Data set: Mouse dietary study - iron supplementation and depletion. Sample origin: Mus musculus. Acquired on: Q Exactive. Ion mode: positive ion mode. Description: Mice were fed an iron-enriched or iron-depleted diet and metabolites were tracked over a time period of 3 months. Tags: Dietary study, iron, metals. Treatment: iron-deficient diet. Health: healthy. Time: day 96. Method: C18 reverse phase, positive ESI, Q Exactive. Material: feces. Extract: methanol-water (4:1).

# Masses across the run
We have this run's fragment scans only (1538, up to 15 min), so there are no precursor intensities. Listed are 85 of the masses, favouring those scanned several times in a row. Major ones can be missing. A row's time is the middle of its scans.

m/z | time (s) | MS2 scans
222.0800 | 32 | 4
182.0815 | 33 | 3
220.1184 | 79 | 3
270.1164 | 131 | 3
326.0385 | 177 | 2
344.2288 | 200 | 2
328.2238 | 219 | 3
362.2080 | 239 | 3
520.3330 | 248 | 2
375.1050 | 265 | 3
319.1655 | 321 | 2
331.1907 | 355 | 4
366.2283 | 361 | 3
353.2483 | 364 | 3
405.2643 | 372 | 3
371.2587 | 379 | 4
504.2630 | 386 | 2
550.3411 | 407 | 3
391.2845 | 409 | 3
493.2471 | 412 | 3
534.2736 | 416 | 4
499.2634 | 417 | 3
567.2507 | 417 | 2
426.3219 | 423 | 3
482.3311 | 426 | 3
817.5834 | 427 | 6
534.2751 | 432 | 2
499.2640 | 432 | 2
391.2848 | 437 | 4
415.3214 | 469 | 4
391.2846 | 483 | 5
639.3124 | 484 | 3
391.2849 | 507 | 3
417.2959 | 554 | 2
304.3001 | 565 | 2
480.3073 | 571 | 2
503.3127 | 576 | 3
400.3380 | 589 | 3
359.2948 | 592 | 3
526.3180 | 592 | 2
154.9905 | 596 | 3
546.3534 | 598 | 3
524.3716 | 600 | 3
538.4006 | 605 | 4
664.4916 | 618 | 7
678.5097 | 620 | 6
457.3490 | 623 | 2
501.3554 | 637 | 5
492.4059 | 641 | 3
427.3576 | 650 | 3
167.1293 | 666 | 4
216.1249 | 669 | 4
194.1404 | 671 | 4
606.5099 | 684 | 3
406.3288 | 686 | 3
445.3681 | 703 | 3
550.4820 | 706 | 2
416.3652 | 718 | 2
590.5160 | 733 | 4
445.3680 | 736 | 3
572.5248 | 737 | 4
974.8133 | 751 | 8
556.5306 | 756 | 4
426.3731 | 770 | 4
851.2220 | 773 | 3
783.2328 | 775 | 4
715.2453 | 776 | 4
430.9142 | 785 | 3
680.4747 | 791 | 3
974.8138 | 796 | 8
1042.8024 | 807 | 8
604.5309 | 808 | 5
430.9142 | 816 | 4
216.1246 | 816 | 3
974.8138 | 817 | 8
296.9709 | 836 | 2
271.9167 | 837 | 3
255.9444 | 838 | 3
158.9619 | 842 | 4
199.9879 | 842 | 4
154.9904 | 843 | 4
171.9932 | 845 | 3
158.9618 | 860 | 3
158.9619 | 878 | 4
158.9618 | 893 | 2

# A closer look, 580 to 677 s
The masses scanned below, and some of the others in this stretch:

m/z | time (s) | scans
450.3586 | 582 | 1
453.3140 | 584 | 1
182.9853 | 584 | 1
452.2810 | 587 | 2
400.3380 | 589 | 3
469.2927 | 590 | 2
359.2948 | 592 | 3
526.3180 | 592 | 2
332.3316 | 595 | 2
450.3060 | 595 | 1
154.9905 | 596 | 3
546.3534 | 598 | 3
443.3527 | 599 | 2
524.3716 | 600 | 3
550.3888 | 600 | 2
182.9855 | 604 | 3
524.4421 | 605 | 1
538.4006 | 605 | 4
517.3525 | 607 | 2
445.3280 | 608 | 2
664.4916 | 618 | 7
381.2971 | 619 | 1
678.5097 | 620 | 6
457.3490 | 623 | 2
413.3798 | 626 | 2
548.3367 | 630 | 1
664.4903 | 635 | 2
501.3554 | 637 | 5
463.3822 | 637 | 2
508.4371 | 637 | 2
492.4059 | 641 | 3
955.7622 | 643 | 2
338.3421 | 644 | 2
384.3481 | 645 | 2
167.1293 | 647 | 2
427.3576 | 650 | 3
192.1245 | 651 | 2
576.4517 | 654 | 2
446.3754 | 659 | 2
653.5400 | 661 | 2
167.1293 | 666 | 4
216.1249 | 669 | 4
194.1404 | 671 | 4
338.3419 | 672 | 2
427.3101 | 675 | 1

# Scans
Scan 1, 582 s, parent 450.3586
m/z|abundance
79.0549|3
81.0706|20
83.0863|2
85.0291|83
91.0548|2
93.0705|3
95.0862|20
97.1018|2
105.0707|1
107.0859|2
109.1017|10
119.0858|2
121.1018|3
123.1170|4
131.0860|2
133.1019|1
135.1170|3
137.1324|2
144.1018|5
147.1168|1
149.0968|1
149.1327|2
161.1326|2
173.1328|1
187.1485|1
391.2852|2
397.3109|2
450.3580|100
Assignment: Level 3: CAR 20:3 | C27H47NO4 | [M+H]+. The chain is known only by its carbons and double bonds.
Peak formulas, by exact mass: m/z 79.0549 C6H7+ | m/z 81.0706 C6H9+ | m/z 85.0291 C4H5O2+ | m/z 95.0862 C7H11+ | m/z 109.1017 C8H13+ | m/z 123.1170 C9H15+ | m/z 144.1018 C7H14NO2+ | m/z 450.3580 C27H48NO4+ (precursor)

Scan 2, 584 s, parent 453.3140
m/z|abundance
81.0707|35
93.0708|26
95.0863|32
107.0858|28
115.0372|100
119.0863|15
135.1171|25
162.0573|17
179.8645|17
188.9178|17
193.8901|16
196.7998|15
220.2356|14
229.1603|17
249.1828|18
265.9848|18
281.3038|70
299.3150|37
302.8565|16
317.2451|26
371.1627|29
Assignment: By mass alone: 135.1171 C10H15+, 119.0863 C9H11+, 107.0858 C8H11+, 95.0863 C7H11+, 93.0708 C7H9+, 81.0707 C6H9+.

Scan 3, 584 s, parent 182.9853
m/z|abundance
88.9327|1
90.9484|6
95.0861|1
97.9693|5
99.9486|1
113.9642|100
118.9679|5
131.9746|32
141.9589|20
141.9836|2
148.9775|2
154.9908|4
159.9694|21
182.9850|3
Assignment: Reads as inorganic or metal-containing ion. (p = 0.80)

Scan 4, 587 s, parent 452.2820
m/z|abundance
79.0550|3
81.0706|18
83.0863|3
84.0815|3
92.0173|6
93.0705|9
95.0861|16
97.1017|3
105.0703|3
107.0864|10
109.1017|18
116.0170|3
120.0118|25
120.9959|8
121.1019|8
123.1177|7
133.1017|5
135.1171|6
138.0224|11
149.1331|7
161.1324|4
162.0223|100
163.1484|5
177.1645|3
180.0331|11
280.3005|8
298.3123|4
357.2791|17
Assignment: [M+H]+ of C25H41NO4S; best candidate, uncertain: CC(=O)NC(CS(=O)CC=C(C)CCC=C(C)CCC=C(C)CCC=C(C)C)C(=O)O. (p = 0.51).
Peak formulas, by exact mass: m/z 81.0706 C6H9+ | m/z 92.0173 C2H6NOS+ | m/z 93.0705 C7H9+ | m/z 95.0861 C7H11+ | m/z 107.0864 C8H11+ | m/z 109.1017 C8H13+ | m/z 120.0118 C3H6NO2S+ | m/z 120.9959 C3H5O3S+ | m/z 121.1019 C9H13+ | m/z 123.1177 C9H15+ | m/z 133.1017 C10H13+ | m/z 135.1171 C10H15+ | m/z 138.0224 C3H8NO3S+ | m/z 149.1331 C11H17+ | m/z 162.0223 C5H8NO3S+ | m/z 163.1484 C12H19+ | m/z 180.0331 C5H10NO4S+ | m/z 280.3005 C19H38N+ loss of C6H4O4S | m/z 357.2791 C24H37O2+ loss of CH5NO2S
Possible structures for C25H41NO4S [M+H]+ (probability): CC(=O)NC(CS(=O)CC=C(C)CCC=C(C)CCC=C(C)CCC=C(C)C)C(=O)O 0.51 | not listed 0.49

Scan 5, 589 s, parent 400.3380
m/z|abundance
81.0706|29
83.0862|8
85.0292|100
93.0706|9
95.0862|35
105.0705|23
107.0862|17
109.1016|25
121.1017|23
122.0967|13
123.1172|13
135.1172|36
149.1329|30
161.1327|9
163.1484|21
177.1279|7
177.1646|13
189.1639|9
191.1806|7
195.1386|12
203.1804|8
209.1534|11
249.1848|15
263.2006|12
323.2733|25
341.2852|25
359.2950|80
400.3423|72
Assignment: By mass alone: 163.1484 C12H19+, 161.1327 C12H17+, 149.1329 C11H17+, 135.1172 C10H15+, 123.1172 C9H15+, 122.0967 C8H12N+, 121.1017 C9H13+, 109.1016 C8H13+, 107.0862 C8H11+, 105.0705 C8H9+, 95.0862 C7H11+, 93.0706 C7H9+, 85.0292 C4H5O2+, 83.0862 C6H11+, 81.0706 C6H9+.

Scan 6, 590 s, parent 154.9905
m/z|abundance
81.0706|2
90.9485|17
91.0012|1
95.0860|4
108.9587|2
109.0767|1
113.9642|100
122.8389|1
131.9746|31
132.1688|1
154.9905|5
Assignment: Reads as inorganic or metal-containing ion. (p = 0.80)

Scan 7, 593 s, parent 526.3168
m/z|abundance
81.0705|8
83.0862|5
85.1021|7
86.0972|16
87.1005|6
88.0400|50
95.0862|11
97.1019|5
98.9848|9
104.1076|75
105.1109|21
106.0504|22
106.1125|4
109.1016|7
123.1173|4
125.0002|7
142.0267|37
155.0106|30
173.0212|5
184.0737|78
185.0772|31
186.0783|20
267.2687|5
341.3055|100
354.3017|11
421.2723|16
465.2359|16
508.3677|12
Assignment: A weak lead: LPS 18:0, C24H48NO9P, [M+H]+. (p = 0.88).
Peak formulas, by exact mass: m/z 81.0705 C6H9+ | m/z 83.0862 C6H11+ | m/z 85.1021 C6H13+ | m/z 86.0972 C5H12N+ | m/z 88.0400 C3H6NO2+ | m/z 95.0862 C7H11+ | m/z 97.1019 C7H13+ | m/z 98.9848 H4O4P+ | m/z 104.1076 C5H14NO+ | m/z 106.0504 C3H8NO3+ | m/z 109.1016 C8H13+ | m/z 123.1173 C9H15+ | m/z 125.0002 C2H6O4P+ | m/z 142.0267 C2H9NO4P+ | m/z 155.0106 C3H8O5P+ | m/z 173.0212 C3H10O6P+ | m/z 184.0737 C5H15NO4P+ | m/z 267.2687 C18H35O+ | m/z 341.3055 C21H41O3+ loss of C3H8NO6P | m/z 354.3017 C21H40NO3+ loss of C3H9O6P | m/z 421.2723 C21H42O6P+ loss of C3H7NO3

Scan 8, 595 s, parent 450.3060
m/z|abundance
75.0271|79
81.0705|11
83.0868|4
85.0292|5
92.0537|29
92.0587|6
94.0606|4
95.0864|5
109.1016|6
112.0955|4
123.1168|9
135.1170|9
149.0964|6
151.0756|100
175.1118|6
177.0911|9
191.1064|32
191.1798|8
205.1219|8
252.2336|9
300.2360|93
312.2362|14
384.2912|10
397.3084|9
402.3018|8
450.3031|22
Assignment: Ion C26H44NO3S+, likely [M+H]+ of C26H43NO3S; structure open. (p = 0.83).
Peak formulas, by exact mass: m/z 75.0271 C3H7S+ | m/z 81.0705 C6H9+ | m/z 85.0292 C4H5O2+ | m/z 92.0537 C3H10NS+ | m/z 95.0864 C7H11+ | m/z 109.1016 C8H13+ | m/z 123.1168 C9H15+ | m/z 135.1170 C10H15+ | m/z 149.0964 C10H13O+ | m/z 151.0756 C9H11O2+ | m/z 175.1118 C12H15O+ | m/z 177.0911 C11H13O2+ | m/z 191.1064 C12H15O2+ | m/z 191.1798 C14H23+ | m/z 252.2336 C16H30NO+ loss of C10H14O2S | m/z 300.2360 C17H34NOS+ loss of C9H10O2 | m/z 312.2362 C18H34NOS+ loss of C8H10O2 | m/z 384.2912 C25H38NO2+ | m/z 402.3018 C25H40NO3+ loss of CH4S | m/z 450.3031 C26H44NO3S+ (precursor)

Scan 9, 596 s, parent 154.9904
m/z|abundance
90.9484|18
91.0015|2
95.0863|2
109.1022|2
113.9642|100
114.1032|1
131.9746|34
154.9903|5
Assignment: Reads as inorganic or metal-containing ion. (p = 0.80)

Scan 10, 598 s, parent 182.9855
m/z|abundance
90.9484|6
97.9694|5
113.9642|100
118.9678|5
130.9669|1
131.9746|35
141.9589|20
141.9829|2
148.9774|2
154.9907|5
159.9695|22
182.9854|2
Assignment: Reads as inorganic or metal-containing ion. (p = 0.80)

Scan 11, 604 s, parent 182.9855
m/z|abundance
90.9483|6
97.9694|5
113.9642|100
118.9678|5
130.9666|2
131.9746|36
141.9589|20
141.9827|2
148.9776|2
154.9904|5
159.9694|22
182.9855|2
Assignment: Reads as inorganic or metal-containing ion. (p = 0.80)

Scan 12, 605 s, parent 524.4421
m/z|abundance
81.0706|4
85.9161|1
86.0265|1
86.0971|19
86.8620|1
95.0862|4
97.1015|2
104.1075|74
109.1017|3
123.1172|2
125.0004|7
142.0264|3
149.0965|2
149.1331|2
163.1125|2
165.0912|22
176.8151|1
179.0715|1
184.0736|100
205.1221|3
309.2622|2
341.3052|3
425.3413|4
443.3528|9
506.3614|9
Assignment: By mass alone: 104.1075 C5H14NO+, 86.0971 C5H12N+. Commonly read as 104.1075 (choline), though other structures fit.

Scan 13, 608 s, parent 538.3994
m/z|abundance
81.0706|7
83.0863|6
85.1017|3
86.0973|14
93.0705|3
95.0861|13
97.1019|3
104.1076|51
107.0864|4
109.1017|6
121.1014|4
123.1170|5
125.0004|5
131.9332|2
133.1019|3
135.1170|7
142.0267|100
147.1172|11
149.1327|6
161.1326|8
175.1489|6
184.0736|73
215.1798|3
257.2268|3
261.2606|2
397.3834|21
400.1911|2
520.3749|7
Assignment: Best ion formula, uncertain: C31H57NO4P+. A better scan would help confirm this. (p = 0.60).
Peak formulas, by exact mass: m/z 81.0706 C6H9+ | m/z 83.0863 C6H11+ | m/z 86.0973 C5H12N+ | m/z 95.0861 C7H11+ | m/z 104.1076 C5H14NO+ | m/z 107.0864 C8H11+ | m/z 109.1017 C8H13+ | m/z 121.1014 C9H13+ | m/z 123.1170 C9H15+ | m/z 125.0004 C2H6O4P+ | m/z 135.1170 C10H15+ | m/z 142.0267 C2H9NO4P+ | m/z 147.1172 C11H15+ | m/z 149.1327 C11H17+ | m/z 161.1326 C12H17+ | m/z 175.1489 C13H19+ | m/z 184.0736 C5H15NO4P+ | m/z 397.3834 C29H49+ loss of C2H8NO4P

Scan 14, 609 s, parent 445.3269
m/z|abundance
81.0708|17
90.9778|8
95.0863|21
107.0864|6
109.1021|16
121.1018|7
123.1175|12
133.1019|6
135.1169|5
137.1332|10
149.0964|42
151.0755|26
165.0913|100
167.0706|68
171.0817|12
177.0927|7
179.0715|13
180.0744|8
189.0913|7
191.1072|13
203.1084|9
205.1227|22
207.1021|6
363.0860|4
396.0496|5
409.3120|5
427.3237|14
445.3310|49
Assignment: By mass alone: 149.0964 C10H13O+, 137.1332 C10H17+, 133.1019 C10H13+, 123.1175 C9H15+, 121.1018 C9H13+, 109.1021 C8H13+, 107.0864 C8H11+, 95.0863 C7H11+, 81.0708 C6H9+. Tentative formulas, best first: C23H45N2O6+, score 0.49.

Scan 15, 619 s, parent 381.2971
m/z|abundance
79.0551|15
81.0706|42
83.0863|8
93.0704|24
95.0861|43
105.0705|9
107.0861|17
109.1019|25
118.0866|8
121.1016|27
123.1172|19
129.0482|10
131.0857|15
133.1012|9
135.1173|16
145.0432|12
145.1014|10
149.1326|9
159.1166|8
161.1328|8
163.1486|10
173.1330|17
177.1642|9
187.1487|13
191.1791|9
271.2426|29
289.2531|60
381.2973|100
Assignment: By mass alone: 173.1330 C13H17+, 163.1486 C12H19+, 161.1328 C12H17+, 159.1166 C12H15+, 149.1326 C11H17+, 145.1014 C11H13+, 135.1173 C10H15+, 133.1012 C10H13+, 131.0857 C10H11+, 123.1172 C9H15+, 121.1016 C9H13+, 118.0866 C5H12NO2+, 109.1019 C8H13+, 107.0861 C8H11+, 105.0705 C8H9+, 95.0861 C7H11+, 93.0704 C7H9+, 83.0863 C6H11+, 81.0706 C6H9+, 79.0551 C6H7+.

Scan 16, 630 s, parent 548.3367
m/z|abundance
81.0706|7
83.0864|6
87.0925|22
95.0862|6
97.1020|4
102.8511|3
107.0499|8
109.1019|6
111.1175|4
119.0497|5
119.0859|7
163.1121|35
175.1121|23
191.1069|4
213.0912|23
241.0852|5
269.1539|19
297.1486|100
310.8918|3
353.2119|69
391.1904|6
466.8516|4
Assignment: By mass alone: 119.0859 C9H11+, 109.1019 C8H13+, 107.0499 C7H7O+, 95.0862 C7H11+, 87.0925 C4H11N2+, 83.0864 C6H11+, 81.0706 C6H9+.

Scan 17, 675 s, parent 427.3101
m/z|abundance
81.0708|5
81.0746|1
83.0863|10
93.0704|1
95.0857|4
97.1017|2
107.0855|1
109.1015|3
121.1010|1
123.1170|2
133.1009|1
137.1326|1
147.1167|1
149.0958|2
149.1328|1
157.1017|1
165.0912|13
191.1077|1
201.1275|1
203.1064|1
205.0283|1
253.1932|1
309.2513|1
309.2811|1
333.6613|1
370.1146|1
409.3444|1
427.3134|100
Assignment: By mass alone: 157.1017 C12H13+, 149.1328 C11H17+, 147.1167 C11H15+, 137.1326 C10H17+, 133.1009 C10H13+, 123.1170 C9H15+, 121.1010 C9H13+, 109.1015 C8H13+, 107.0855 C8H11+, 97.1017 C7H13+, 95.0857 C7H11+, 93.0704 C7H9+, 83.0863 C6H11+, 81.0708 C6H9+.

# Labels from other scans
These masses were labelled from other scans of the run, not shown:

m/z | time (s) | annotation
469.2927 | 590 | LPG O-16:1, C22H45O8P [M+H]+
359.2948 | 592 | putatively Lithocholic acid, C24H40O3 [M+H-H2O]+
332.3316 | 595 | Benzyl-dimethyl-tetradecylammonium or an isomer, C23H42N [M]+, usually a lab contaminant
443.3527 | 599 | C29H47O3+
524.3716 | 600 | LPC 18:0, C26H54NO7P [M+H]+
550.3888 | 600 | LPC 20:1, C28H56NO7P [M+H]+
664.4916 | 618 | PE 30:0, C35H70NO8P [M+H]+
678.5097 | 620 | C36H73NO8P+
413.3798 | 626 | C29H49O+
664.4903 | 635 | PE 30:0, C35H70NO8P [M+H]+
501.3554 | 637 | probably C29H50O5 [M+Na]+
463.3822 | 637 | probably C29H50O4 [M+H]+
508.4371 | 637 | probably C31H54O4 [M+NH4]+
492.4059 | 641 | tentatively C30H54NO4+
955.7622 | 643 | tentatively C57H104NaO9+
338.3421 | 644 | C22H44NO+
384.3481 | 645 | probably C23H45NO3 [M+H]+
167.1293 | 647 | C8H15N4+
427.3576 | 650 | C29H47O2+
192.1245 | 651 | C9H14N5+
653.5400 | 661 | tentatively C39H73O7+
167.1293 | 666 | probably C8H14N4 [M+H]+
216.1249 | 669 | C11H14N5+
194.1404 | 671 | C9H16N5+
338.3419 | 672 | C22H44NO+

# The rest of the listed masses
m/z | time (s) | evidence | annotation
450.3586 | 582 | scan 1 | CAR 20:3, C27H47NO4 [M+H]+
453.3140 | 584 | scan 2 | unknown
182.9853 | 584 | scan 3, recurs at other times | probably an inorganic or metal-containing ion (perhaps background, or a peak's tail)
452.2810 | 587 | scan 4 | tentatively CC(=O)NC(CS(=O)CC=C(C)CCC=C(C)CCC=C(C)CCC=C(C)C)C(=O)O, C25H41NO4S [M+H]+
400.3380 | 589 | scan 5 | unknown
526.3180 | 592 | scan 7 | tentatively LPS 18:0, C24H48NO9P [M+H]+
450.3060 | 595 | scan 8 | probably C26H43NO3S [M+H]+
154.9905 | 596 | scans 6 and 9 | probably an inorganic or metal-containing ion
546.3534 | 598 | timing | probably [M+Na]+ of the molecule that gives 524.3716 (LPC 18:0)
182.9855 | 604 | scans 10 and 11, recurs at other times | probably an inorganic or metal-containing ion (perhaps background, or a peak's tail)
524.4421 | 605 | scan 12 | unknown
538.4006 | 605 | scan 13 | tentatively C31H57NO4P+
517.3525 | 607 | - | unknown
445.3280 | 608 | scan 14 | unknown
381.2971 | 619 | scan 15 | unknown
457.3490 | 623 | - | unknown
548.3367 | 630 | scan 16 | unknown
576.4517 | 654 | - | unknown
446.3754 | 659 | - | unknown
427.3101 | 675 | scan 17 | unknown

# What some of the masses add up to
- At 600 s, 2 masses probably come from one molecule, LPC 18:0 (C26H54NO7P): 524.3716 [M+H]+ and 546.3534 [M+Na]+.